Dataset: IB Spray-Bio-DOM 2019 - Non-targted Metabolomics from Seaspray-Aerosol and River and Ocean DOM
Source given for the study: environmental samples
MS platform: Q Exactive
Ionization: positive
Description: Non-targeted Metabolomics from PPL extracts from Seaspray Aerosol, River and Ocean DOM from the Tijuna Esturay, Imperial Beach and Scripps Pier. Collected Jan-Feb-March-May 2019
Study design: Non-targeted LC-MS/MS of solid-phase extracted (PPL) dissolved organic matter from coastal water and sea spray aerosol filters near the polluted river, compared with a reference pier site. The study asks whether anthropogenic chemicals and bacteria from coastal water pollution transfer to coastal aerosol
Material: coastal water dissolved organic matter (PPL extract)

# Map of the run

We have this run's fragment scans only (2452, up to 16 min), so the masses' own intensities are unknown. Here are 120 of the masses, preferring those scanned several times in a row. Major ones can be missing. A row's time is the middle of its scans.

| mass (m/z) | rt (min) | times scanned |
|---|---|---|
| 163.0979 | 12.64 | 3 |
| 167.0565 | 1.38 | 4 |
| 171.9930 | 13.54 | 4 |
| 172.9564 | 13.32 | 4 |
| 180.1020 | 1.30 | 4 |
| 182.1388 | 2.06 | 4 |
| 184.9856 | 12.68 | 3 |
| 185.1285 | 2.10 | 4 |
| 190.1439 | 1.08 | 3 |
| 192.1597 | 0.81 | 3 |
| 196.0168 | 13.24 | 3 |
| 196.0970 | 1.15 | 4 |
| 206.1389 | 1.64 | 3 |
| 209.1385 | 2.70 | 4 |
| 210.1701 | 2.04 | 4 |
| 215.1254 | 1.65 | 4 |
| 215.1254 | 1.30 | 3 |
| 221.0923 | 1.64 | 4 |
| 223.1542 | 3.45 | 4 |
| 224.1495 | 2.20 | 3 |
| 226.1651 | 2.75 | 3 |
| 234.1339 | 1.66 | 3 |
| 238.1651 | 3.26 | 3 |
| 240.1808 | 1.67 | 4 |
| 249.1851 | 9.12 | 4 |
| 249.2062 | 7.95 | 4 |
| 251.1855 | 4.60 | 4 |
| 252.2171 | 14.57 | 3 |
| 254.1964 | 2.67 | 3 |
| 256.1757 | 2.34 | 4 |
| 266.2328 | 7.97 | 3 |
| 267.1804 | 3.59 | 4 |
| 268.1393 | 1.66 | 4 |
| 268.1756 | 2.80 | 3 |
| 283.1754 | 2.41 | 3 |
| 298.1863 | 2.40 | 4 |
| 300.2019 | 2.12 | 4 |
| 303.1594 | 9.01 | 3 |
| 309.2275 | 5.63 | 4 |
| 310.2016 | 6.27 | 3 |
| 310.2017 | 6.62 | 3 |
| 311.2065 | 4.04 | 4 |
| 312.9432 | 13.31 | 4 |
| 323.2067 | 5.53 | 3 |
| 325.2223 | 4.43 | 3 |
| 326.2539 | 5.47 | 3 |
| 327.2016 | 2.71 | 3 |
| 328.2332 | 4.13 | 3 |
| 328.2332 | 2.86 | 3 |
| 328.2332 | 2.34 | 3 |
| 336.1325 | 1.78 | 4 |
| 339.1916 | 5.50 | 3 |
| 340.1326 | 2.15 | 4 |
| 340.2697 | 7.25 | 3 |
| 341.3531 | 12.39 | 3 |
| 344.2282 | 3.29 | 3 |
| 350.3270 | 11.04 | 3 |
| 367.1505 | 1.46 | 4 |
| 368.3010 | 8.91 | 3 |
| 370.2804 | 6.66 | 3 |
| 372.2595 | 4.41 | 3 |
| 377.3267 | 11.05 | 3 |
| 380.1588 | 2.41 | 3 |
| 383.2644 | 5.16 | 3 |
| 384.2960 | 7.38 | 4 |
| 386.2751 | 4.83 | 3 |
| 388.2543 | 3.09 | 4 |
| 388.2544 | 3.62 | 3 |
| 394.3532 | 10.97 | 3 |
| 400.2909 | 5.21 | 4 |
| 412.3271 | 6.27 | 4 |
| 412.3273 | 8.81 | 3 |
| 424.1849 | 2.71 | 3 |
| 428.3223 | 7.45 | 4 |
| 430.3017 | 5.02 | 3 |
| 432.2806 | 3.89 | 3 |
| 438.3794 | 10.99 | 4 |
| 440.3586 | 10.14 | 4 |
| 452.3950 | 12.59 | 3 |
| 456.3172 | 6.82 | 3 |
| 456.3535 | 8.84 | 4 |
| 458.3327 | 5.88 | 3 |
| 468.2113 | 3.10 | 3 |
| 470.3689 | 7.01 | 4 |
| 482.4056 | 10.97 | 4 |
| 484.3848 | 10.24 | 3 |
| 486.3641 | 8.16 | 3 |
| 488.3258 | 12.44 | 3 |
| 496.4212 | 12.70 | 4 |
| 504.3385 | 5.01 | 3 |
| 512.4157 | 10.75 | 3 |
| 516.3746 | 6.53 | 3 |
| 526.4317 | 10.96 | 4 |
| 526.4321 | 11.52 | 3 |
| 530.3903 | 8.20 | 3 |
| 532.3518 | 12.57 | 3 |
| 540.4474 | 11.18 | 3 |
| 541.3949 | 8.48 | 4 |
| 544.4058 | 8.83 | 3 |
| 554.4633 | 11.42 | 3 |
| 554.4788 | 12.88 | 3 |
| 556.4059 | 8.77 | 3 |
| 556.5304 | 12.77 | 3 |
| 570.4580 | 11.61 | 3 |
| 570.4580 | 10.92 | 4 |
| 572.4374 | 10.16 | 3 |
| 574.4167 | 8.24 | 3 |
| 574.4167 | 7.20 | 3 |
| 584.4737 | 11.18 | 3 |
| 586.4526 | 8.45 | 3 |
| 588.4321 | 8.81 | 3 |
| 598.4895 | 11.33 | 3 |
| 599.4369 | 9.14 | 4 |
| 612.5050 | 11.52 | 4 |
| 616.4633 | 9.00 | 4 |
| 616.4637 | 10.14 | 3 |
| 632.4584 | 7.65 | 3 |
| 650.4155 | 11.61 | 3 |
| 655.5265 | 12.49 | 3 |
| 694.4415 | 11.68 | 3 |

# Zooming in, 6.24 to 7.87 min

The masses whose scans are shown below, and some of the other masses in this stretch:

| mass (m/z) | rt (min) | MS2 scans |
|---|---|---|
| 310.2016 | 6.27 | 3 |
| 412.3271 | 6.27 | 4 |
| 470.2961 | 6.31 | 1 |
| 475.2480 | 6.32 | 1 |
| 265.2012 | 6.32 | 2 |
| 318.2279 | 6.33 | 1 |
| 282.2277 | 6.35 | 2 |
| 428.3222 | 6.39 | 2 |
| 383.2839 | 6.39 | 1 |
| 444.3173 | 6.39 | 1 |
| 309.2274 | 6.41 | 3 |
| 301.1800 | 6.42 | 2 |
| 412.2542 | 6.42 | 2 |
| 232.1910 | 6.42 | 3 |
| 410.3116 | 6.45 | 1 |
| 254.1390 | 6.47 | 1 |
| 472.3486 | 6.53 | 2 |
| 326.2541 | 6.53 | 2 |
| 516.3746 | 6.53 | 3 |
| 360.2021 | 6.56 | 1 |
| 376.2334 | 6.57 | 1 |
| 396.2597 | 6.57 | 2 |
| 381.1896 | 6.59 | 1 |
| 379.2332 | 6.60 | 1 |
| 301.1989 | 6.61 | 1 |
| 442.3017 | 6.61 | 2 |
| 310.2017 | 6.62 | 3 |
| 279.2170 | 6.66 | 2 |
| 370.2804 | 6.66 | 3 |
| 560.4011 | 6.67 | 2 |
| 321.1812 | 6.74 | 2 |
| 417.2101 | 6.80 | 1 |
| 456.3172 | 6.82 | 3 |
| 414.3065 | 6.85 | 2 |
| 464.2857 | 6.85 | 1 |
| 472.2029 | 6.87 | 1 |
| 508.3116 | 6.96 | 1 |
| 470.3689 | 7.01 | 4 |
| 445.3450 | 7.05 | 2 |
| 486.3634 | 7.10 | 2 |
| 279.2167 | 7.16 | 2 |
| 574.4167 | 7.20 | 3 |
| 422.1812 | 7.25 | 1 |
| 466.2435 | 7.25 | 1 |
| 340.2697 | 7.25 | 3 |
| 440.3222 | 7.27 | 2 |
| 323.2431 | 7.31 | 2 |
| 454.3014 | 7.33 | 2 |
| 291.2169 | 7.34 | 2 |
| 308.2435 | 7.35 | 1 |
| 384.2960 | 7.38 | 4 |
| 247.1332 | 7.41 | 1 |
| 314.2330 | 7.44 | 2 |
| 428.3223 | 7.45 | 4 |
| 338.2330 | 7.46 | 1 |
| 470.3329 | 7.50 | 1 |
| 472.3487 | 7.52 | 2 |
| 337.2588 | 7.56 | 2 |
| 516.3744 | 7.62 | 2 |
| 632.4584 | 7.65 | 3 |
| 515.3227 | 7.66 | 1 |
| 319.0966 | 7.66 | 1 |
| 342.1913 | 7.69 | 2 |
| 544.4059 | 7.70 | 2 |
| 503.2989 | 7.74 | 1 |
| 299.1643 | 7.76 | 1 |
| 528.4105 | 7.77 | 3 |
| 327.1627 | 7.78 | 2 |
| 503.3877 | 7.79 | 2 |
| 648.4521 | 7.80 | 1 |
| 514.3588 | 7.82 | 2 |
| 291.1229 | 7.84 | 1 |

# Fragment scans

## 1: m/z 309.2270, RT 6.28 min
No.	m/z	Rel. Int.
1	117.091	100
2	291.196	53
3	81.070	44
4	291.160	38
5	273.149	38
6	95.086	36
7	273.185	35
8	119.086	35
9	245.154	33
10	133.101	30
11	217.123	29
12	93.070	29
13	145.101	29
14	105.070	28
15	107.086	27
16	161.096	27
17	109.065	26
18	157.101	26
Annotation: Tentative composition C15H33O6+. A better scan would help confirm this. Confidence 0.63.
Fragment ions:
81.070 C6H9+
93.070 C7H9+
95.086 C7H11+
105.070 C8H9+
107.086 C8H11+
109.065 C7H9O+
117.091 C6H13O2+
119.086 C9H11+
145.101 C11H13+
157.101 C12H13+
161.096 C11H13O+

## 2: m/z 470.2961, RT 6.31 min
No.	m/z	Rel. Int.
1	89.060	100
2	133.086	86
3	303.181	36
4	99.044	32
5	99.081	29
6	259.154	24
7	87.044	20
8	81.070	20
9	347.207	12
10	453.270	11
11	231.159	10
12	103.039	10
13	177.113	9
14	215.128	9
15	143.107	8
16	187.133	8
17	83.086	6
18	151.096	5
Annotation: Likely formula C21H40O10 ([M+NH4]+, ion C21H44NO10+). Confidence 0.89.
Fragment ions:
81.070 C6H9+
83.086 C6H11+
87.044 C4H7O2+
89.060 C4H9O2+
99.044 C5H7O2+
99.081 C6H11O+
103.039 C4H7O3+
143.107 C8H15O2+
151.096 C6H15O4+
177.113 C8H17O4+
187.133 C10H19O3+
215.128 C11H19O4+
231.159 C12H23O4+
453.270 C21H41O10+ (loss of NH3)

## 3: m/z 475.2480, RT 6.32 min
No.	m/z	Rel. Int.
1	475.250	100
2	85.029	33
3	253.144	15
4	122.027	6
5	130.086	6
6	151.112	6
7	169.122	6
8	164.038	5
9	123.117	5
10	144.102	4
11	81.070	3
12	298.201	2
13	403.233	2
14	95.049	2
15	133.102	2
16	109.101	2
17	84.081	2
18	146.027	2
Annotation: Likely formula C22H38N2O7S ([M+H]+, ion C22H39N2O7S+). Confidence 0.79.
Fragment ions:
81.070 C6H9+
84.081 C5H10N+
85.029 C4H5O2+
95.049 C6H7O+
109.101 C8H13+
122.027 C3H8NO2S+
123.117 C9H15+
130.086 C6H12NO2+
144.102 C7H14NO2+
146.027 C5H8NO2S+
151.112 C10H15O+
164.038 C5H10NO3S+
169.122 C10H17O2+
253.144 C14H21O4+
298.201 C16H28NO4+
475.250 C22H39N2O7S+ (precursor)
Chance of each structure for C22H38N2O7S [M+H]+:
CCCCCC=CC(CC(=O)OC(CC(=O)[O-])C[N+](C)(C)C)SCC(NC(C)=O)C(=O)O (in silico), p=0.17
other, p=0.83

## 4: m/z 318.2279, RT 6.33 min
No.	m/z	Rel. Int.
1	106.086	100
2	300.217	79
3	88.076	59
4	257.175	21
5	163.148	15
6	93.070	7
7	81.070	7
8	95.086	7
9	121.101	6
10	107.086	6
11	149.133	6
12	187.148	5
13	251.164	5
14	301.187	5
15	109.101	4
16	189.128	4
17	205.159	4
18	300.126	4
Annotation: Likely formula C16H31NO5 ([M+H]+, ion C16H32NO5+). Confidence 0.96.
Fragment ions:
81.070 C6H9+
88.076 C4H10NO+
93.070 C7H9+
95.086 C7H11+
106.086 C4H12NO2+
107.086 C8H11+
109.101 C8H13+
121.101 C9H13+
149.133 C11H17+
163.148 C12H19+
187.148 C14H19+
189.128 C13H17O+
251.164 C15H23O3+
257.175 C14H25O4+ (loss of C2H7NO)
300.217 C16H30NO4+ (loss of H2O)
Chance of each structure for C16H31NO5 [M+H]+:
O=C(O)CCCCCCCCCCC(=O)OCCNCCO (in silico), p=0.20
other, p=0.80

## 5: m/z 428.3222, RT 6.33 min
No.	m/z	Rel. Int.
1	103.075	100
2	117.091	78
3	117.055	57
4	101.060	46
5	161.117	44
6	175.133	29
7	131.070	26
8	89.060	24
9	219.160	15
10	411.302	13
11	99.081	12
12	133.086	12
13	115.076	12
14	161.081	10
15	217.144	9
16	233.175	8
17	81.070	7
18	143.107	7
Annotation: Likely formula C20H42O8 ([M+NH4]+, ion C20H46NO8+). Confidence 0.81.
Fragment ions:
81.070 C6H9+
89.060 C4H9O2+
99.081 C6H11O+
101.060 C5H9O2+
103.075 C5H11O2+
115.076 C6H11O2+
117.055 C5H9O3+
117.091 C6H13O2+
131.070 C6H11O3+
143.107 C8H15O2+
161.081 C7H13O4+
161.117 C8H17O3+
175.133 C9H19O3+
217.144 C11H21O4+
219.160 C11H23O4+
233.175 C12H25O4+

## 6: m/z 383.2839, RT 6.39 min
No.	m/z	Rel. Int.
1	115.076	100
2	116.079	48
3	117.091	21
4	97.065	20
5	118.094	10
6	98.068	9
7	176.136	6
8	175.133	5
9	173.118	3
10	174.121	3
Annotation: Likely formula C18H36O7 ([M+NH4]+, ion C18H40NO7+). What was isolated is the M+1 isotope of that ion. Confidence 0.74.

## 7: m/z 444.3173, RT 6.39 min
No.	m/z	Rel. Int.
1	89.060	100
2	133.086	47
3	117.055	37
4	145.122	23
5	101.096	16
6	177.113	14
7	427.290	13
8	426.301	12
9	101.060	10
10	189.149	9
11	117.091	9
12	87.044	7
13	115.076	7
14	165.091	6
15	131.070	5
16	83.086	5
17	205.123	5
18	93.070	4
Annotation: Likely formula C20H42O9 ([M+NH4]+, ion C20H46NO9+). Confidence 1.00.
Fragment ions:
83.086 C6H11+
87.044 C4H7O2+
89.060 C4H9O2+
93.070 C7H9+
101.060 C5H9O2+
101.096 C6H13O+
115.076 C6H11O2+
117.055 C5H9O3+
117.091 C6H13O2+
131.070 C6H11O3+
145.122 C8H17O2+
165.091 C10H13O2+
177.113 C8H17O4+
189.149 C10H21O3+
205.123 C13H17O2+
427.290 C20H43O9+ (loss of NH3)

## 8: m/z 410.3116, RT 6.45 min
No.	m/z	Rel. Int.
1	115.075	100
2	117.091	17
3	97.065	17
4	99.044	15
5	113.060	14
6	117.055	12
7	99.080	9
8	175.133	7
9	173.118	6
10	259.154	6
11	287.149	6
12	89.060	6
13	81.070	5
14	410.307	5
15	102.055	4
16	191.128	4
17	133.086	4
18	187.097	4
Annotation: Tentative composition C20H44NO7+. Another ion of the same compound would help confirm this. Confidence 0.65.
Fragment ions:
81.070 C6H9+
89.060 C4H9O2+
97.065 C6H9O+
99.044 C5H7O2+
99.080 C6H11O+
102.055 C4H8NO2+
113.060 C6H9O2+
115.075 C6H11O2+
117.055 C5H9O3+
117.091 C6H13O2+
173.118 C9H17O3+
175.133 C9H19O3+
191.128 C9H19O4+
410.307 C20H44NO7+ (precursor)

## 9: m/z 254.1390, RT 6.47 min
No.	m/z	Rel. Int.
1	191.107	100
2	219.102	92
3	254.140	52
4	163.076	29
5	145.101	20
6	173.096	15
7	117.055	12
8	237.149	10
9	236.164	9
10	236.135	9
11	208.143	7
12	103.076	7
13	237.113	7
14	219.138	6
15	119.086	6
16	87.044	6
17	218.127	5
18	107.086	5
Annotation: Likely Ibuprofen carboxy acid, CC(Cc1ccc(C(C)C(=O)O)cc1)C(=O)O (C13H16O4, [M+NH4]+). Confidence 0.79.
Fragment ions:
87.044 C4H7O2+ from *CC(C)C(=O)O
103.076 C5H11O2+
107.086 C8H11+
117.055 C5H9O3+
119.086 C9H11+
145.101 C11H13+
163.076 C10H11O2+ (loss of C3H9NO2)
173.096 C12H13O+
191.107 C12H15O2+ (loss of CH5NO2)
219.102 C13H15O3+ (loss of H2O + NH3)
237.113 C13H17O4+ (loss of NH3)
254.140 C13H20NO4+ (precursor)
Chance of each structure for C13H16O4 [M+NH4]+:
Ibuprofen carboxy acid, CC(Cc1ccc(C(C)C(=O)O)cc1)C(=O)O, p=0.79
other, p=0.21

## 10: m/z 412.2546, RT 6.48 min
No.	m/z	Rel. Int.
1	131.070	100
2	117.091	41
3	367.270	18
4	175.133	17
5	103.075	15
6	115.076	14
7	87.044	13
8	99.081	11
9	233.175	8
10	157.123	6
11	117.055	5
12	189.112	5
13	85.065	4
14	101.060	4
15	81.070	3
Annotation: Likely formula C18H34O9 ([M+NH4]+, ion C18H38NO9+). Confidence 0.81.
Fragment ions:
85.065 C5H9O+
87.044 C4H7O2+
99.081 C6H11O+
101.060 C5H9O2+
103.075 C5H11O2+
115.076 C6H11O2+
117.055 C5H9O3+
117.091 C6H13O2+
131.070 C6H11O3+
157.123 C9H17O2+
175.133 C9H19O3+
189.112 C9H17O4+
233.175 C12H25O4+

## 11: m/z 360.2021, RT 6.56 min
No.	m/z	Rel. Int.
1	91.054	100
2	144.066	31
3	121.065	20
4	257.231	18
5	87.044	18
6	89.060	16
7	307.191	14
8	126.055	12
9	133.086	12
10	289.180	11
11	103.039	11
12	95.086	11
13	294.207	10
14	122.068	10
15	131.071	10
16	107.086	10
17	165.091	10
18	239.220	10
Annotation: Likely formula C17H29NO7 ([M+H]+, ion C17H30NO7+). Confidence 0.88. Class: Carboxylic acids and derivatives. A better scan would help confirm this.
Fragment ions:
87.044 C4H7O2+
89.060 C4H9O2+
91.054 C7H7+
95.086 C7H11+
103.039 C4H7O3+
107.086 C8H11+
121.065 C8H9O+
126.055 C6H8NO2+
131.071 C6H11O3+
144.066 C6H10NO3+
165.091 C10H13O2+

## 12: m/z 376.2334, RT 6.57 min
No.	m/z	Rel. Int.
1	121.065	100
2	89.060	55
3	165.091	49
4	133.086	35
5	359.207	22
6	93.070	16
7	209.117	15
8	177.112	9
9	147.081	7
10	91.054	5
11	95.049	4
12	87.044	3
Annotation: Likely OCCOCCOCCOCCOCCOCCOc1ccccc1 (C18H30O7, [M+NH4]+). Confidence 0.78.
Fragment ions:
89.060 C4H9O2+ from *CCOCCO
91.054 C7H7+
93.070 C7H9+
121.065 C8H9O+ from *CCOc1ccccc1
147.081 C10H11O+
165.091 C10H13O2+ from *CCOCCOc1ccccc1
177.112 C8H17O4+ from *CCOCCOCCOCCO
359.207 C18H31O7+ (loss of NH3)
Chance of each structure for C18H30O7 [M+NH4]+:
OCCOCCOCCOCCOCCOCCOc1ccccc1, p=0.78
other, p=0.22

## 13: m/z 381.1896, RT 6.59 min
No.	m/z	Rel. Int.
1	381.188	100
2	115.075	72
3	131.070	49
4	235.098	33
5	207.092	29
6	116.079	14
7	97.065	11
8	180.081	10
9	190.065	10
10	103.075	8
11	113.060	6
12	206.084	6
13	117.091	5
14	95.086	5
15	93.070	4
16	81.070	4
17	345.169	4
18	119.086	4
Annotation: Appears at about the same time as scan 12, and the two masses fit one molecule, C18H30O7, as [M+NH4]+ there and [M+Na]+ here. Without that clue: Fragments with one fitting formula: 131.070 C6H11O3+, 119.086 C9H11+, 117.091 C6H13O2+, 115.075 C6H11O2+, 113.060 C6H9O2+, 103.075 C5H11O2+, 97.065 C6H9O+, 95.086 C7H11+, 93.070 C7H9+, 81.070 C6H9+.

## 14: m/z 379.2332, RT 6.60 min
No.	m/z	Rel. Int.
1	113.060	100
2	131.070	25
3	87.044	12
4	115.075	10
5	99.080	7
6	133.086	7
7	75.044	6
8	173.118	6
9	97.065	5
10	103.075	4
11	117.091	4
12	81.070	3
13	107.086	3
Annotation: Tentative formulas, best first: C18H35O8+, score 0.89. Top candidate: [M+H]+ of C18H34O8. Under C18H35O8+: fragments: 173.118 C9H17O3+, 131.070 C6H11O3+, 115.075 C6H11O2+, 113.060 C6H9O2+, 99.080 C6H11O+, 97.065 C6H9O+, 87.044 C4H7O2+, 75.044 C3H7O2+.

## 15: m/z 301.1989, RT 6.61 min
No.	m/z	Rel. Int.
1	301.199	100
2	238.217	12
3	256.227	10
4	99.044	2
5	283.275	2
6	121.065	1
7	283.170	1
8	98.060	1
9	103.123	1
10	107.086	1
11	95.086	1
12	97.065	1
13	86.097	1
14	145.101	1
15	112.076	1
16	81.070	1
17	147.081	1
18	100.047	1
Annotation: The ion is C14H30NaO5+. Another ion of the same compound would help confirm this.

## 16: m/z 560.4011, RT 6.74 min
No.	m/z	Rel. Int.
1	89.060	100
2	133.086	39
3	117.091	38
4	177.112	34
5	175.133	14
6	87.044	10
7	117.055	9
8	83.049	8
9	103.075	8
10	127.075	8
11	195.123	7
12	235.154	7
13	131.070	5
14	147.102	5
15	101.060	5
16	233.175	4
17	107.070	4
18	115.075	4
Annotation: Likely formula C26H54O11 ([M+NH4]+, ion C26H58NO11+). Confidence 0.75.
Fragment ions:
83.049 C5H7O+
87.044 C4H7O2+
89.060 C4H9O2+
101.060 C5H9O2+
103.075 C5H11O2+
107.070 C4H11O3+
117.055 C5H9O3+
117.091 C6H13O2+
127.075 C7H11O2+
131.070 C6H11O3+
147.102 C7H15O3+
175.133 C9H19O3+
177.112 C8H17O4+
195.123 C8H19O5+
233.175 C12H25O4+
235.154 C11H23O5+
Chance of each structure for C26H54O11 [M+NH4]+:
CC(CO)OCC(C)OCC(C)OCC(C)OCC(C)OCC(C)OCCOCCOCCOCCO (in silico), p=0.12
CC(O)COC(C)COC(C)COC(C)COC(C)COC(C)COCCOCCOCCOCCO (in silico), p=0.04
other, p=0.84

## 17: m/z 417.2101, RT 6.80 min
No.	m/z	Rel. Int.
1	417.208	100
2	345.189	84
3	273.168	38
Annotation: Likely formula C18H34O9 ([M+Na]+, ion C18H34NaO9+). Confidence 0.95.
Fragment ions:
273.168 C12H26NaO5+
345.189 C15H30NaO7+ (loss of C3H4O2)
417.208 C18H34NaO9+ (precursor)
Chance of each structure for C18H34O9 [M+Na]+:
O=C(O)CCOCCCOCCCOCCCOCCCOCCC(=O)O (in silico), p=0.15
C=CCOCCOCCOCCOCCOCCOCCOCCC(=O)O, p=0.08
other, p=0.77

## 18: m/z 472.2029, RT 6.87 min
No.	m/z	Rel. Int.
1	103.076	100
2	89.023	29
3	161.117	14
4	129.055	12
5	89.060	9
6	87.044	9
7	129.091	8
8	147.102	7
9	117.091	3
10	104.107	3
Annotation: Tentative composition C18H34NO13+. Confidence 0.53.
Fragment ions:
87.044 C4H7O2+
89.023 C3H5O3+
89.060 C4H9O2+
103.076 C5H11O2+
129.055 C6H9O3+
129.091 C7H13O2+
147.102 C7H15O3+
161.117 C8H17O3+

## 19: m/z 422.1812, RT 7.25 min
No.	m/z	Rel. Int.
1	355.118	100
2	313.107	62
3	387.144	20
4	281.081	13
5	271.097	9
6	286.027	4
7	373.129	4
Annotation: Likely formula C21H24O8 ([M+NH4]+, ion C21H28NO8+). Confidence 0.98.
Fragment ions:
271.097 C16H15O4+
313.107 C18H17O5+
355.118 C20H19O6+
387.144 C21H23O7+ (loss of H2O + NH3)

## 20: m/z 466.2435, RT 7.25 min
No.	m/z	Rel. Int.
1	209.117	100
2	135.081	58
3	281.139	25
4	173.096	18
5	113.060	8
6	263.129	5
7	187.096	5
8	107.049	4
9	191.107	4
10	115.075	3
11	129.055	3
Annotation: Likely formula C24H32O8 ([M+NH4]+, ion C24H36NO8+). Confidence 0.98.
Fragment ions:
113.060 C6H9O2+
135.081 C9H11O+
173.096 C12H13O+
187.096 C9H15O4+
209.117 C12H17O3+
263.129 C15H19O4+
281.139 C15H21O5+

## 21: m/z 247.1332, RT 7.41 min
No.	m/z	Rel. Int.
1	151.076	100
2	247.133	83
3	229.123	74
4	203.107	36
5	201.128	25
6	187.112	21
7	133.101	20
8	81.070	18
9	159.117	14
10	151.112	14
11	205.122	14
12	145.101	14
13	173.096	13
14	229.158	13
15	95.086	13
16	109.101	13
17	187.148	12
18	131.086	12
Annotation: The ion is C15H19O3+. Confidence 1.00.
Fragment ions:
81.070 C6H9+
95.086 C7H11+
109.101 C8H13+
131.086 C10H11+
145.101 C11H13+
151.076 C9H11O2+ (loss of C6H8O)
151.112 C10H15O+ (loss of C5H4O2)
159.117 C12H15+ (loss of C3H4O3)
173.096 C12H13O+ (loss of C3H6O2)
187.112 C13H15O+ (loss of C2H4O2)
201.128 C14H17O+ (loss of CH2O2)
203.107 C13H15O2+ (loss of C2H4O)
205.122 C13H17O2+ (loss of C2H2O)
229.123 C15H17O2+ (loss of H2O)
247.133 C15H19O3+ (precursor)

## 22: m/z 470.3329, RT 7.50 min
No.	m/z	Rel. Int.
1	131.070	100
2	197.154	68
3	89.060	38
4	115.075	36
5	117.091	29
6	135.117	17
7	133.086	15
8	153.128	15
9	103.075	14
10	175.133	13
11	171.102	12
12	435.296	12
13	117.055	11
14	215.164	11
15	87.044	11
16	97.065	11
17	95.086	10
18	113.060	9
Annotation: Likely formula C22H44O9 ([M+NH4]+, ion C22H48NO9+). A better scan would help confirm this. Confidence 0.92.
Fragment ions:
87.044 C4H7O2+
89.060 C4H9O2+
95.086 C7H11+
97.065 C6H9O+
103.075 C5H11O2+
113.060 C6H9O2+
115.075 C6H11O2+
117.055 C5H9O3+
117.091 C6H13O2+
131.070 C6H11O3+
135.117 C10H15+
153.128 C10H17O+
171.102 C9H15O3+
175.133 C9H19O3+
197.154 C12H21O2+
215.164 C12H23O3+
435.296 C22H43O8+ (loss of H2O + NH3)
Chance of each structure for C22H44O9 [M+NH4]+:
O=C(CCCCCCCCCO)OCCOCCOCCOCCOCCOCCO (in silico), p=0.11
other, p=0.89

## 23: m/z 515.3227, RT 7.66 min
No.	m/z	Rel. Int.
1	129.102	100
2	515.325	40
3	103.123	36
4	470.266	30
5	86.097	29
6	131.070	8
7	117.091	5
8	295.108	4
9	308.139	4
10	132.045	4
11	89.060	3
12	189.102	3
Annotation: Losses from the precursor: C2H7N to 470.266. Fragments with one fitting formula: 131.070 C6H11O3+, 129.102 C6H13N2O+, 103.123 C5H15N2+, 86.097 C5H12N+. Possible markers: 86.097 (leucine or isoleucine immonium).

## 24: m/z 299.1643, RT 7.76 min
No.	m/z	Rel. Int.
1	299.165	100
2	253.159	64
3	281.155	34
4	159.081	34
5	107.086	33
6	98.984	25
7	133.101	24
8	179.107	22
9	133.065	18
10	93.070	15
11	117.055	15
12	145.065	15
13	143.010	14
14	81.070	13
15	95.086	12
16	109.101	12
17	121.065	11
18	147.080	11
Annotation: The ion is C19H23O3+. Confidence 1.00.
Fragment ions:
81.070 C6H9+
93.070 C7H9+
95.086 C7H11+
107.086 C8H11+
109.101 C8H13+
117.055 C5H9O3+
121.065 C8H9O+
133.065 C9H9O+
145.065 C10H9O+
147.080 C10H11O+
159.081 C11H11O+
179.107 C11H15O2+
253.159 C18H21O+ (loss of CH2O2)
281.155 C19H21O2+ (loss of H2O)
299.165 C19H23O3+ (precursor)

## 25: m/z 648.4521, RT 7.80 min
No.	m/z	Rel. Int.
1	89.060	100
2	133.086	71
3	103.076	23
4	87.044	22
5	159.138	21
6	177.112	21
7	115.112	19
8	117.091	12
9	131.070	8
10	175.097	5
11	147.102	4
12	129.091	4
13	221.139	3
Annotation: Likely formula C30H62O13 ([M+NH4]+, ion C30H66NO13+). Confidence 0.99. Class: Organooxygen compounds.
Fragment ions:
87.044 C4H7O2+
89.060 C4H9O2+
103.076 C5H11O2+
115.112 C7H15O+
117.091 C6H13O2+
129.091 C7H13O2+
131.070 C6H11O3+
147.102 C7H15O3+
159.138 C9H19O2+
175.097 C8H15O4+
177.112 C8H17O4+

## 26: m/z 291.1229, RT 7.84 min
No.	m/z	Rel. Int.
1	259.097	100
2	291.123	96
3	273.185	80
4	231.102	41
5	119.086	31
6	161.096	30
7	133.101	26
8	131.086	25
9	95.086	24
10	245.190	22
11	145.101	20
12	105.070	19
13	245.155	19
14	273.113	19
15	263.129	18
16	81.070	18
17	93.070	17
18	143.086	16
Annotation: The ion is C16H19O5+. Confidence 0.99.
Fragment ions:
81.070 C6H9+
93.070 C7H9+
95.086 C7H11+
105.070 C8H9+
119.086 C9H11+
131.086 C10H11+
143.086 C11H11+
145.101 C11H13+
161.096 C11H13O+
231.102 C14H15O3+ (loss of C2H4O2)
259.097 C15H15O4+ (loss of CH4O)
263.129 C15H19O4+ (loss of CO)
273.113 C16H17O4+ (loss of H2O)
291.123 C16H19O5+ (precursor)

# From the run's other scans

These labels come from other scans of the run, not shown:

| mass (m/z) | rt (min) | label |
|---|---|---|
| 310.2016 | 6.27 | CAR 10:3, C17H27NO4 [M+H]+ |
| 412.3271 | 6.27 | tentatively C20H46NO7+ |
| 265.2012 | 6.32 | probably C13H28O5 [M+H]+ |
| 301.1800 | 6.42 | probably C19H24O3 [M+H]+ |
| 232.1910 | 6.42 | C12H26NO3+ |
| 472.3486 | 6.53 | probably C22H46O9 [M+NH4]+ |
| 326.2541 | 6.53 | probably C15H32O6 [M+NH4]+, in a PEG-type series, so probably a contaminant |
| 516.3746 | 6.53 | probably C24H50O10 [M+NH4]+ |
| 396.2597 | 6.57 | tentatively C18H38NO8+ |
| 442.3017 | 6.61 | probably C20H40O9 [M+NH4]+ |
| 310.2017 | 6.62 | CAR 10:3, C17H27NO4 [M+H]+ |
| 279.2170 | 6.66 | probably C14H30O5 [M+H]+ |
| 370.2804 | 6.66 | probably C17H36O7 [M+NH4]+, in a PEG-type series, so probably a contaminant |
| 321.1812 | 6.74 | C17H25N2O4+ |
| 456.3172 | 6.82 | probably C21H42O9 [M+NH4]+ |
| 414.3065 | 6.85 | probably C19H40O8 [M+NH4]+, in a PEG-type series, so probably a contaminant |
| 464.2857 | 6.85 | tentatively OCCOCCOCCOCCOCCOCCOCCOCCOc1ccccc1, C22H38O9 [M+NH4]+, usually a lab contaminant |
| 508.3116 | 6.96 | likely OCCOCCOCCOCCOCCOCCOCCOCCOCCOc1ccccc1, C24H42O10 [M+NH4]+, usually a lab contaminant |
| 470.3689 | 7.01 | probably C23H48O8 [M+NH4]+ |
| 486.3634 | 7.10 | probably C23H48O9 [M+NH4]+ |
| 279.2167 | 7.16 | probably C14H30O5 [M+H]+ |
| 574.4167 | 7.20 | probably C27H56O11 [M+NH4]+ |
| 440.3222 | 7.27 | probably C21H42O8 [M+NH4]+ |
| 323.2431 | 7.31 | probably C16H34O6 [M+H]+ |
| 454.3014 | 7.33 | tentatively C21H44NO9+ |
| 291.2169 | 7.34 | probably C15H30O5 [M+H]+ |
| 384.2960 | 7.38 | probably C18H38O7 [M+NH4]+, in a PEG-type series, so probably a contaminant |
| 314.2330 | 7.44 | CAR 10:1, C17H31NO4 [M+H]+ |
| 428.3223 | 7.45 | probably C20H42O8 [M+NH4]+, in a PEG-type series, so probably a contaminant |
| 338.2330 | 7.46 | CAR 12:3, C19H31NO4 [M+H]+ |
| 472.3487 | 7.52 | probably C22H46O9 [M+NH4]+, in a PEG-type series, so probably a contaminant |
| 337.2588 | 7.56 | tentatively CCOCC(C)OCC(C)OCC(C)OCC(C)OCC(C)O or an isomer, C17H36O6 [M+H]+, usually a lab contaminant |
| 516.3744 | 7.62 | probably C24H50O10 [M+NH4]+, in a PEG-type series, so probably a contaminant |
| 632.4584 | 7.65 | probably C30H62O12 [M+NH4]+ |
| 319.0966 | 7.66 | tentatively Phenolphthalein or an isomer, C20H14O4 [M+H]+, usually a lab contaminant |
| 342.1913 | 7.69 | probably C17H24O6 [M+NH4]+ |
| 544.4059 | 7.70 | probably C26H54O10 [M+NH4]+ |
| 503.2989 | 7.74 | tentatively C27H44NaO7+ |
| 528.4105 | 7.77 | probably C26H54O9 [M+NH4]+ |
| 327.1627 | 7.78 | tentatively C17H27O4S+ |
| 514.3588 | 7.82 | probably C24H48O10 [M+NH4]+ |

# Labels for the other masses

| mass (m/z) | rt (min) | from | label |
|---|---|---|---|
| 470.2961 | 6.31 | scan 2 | probably C21H40O10 [M+NH4]+, in a PEG-type series, so probably a contaminant |
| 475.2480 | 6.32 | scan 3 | probably C22H38N2O7S [M+H]+ |
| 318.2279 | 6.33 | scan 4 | probably C16H31NO5 [M+H]+ |
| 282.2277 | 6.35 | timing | probably [M+NH4]+ of the molecule that gives 265.2012 (C13H28O5) |
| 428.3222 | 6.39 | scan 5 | probably C20H42O8 [M+NH4]+ |
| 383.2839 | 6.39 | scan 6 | perhaps an isotope peak of C18H40NO7+ |
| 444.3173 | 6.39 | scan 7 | probably C20H42O9 [M+NH4]+, in a PEG-type series, so probably a contaminant |
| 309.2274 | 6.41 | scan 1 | tentatively C15H33O6+ |
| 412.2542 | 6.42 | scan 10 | probably C18H34O9 [M+NH4]+ |
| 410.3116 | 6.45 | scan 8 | tentatively C20H44NO7+ |
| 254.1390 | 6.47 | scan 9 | likely Ibuprofen carboxy acid, C13H16O4 [M+NH4]+ |
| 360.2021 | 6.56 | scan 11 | probably C17H29NO7 [M+H]+ |
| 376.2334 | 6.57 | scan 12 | likely OCCOCCOCCOCCOCCOCCOc1ccccc1, C18H30O7 [M+NH4]+, usually a lab contaminant |
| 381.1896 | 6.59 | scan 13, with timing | probably [M+Na]+ of the molecule that gives 376.2334 (likely OCCOCCOCCOCCOCCOCCOc1ccccc1), usually a lab contaminant |
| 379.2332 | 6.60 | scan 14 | not assigned |
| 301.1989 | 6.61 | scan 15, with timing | probably [M+Na]+ of the molecule that gives 279.2170 (C14H30O5) |
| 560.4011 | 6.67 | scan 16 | probably C26H54O11 [M+NH4]+ |
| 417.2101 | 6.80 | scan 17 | probably C18H34O9 [M+Na]+ |
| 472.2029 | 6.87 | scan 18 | tentatively C18H34NO13+ |
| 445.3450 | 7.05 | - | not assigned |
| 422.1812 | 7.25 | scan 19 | probably C21H24O8 [M+NH4]+ |
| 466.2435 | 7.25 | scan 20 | probably C24H32O8 [M+NH4]+ |
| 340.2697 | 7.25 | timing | probably [M+NH4]+ of the molecule that gives 323.2431 (C16H34O6) |
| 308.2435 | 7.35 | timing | probably [M+NH4]+ of the molecule that gives 291.2169 (C15H30O5) |
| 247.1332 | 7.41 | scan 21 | C15H19O3+ |
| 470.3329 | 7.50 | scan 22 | probably C22H44O9 [M+NH4]+ |
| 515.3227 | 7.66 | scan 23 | not assigned |
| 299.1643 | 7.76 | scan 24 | C19H23O3+ |
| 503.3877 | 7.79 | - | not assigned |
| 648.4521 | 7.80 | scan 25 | probably C30H62O13 [M+NH4]+, in a PEG-type series, so probably a contaminant |
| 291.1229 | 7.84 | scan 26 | C16H19O5+ |

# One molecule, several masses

- At 6.32 min, 2 masses probably come from one molecule, C13H28O5: 265.2012 [M+H]+ and 282.2277 [M+NH4]+.
- At 6.57 min, 2 masses probably come from one molecule, likely OCCOCCOCCOCCOCCOCCOc1ccccc1 (C18H30O7), usually a lab contaminant: 376.2334 [M+NH4]+ and 381.1896 [M+Na]+.
- At 6.66 min, 2 masses probably come from one molecule, C14H30O5: 279.2170 [M+H]+ and 301.1989 [M+Na]+.
- At 7.31 min, 2 masses probably come from one molecule, C16H34O6: 323.2431 [M+H]+ and 340.2697 [M+NH4]+.
- At 7.34 min, 2 masses probably come from one molecule, C15H30O5: 291.2169 [M+H]+ and 308.2435 [M+NH4]+.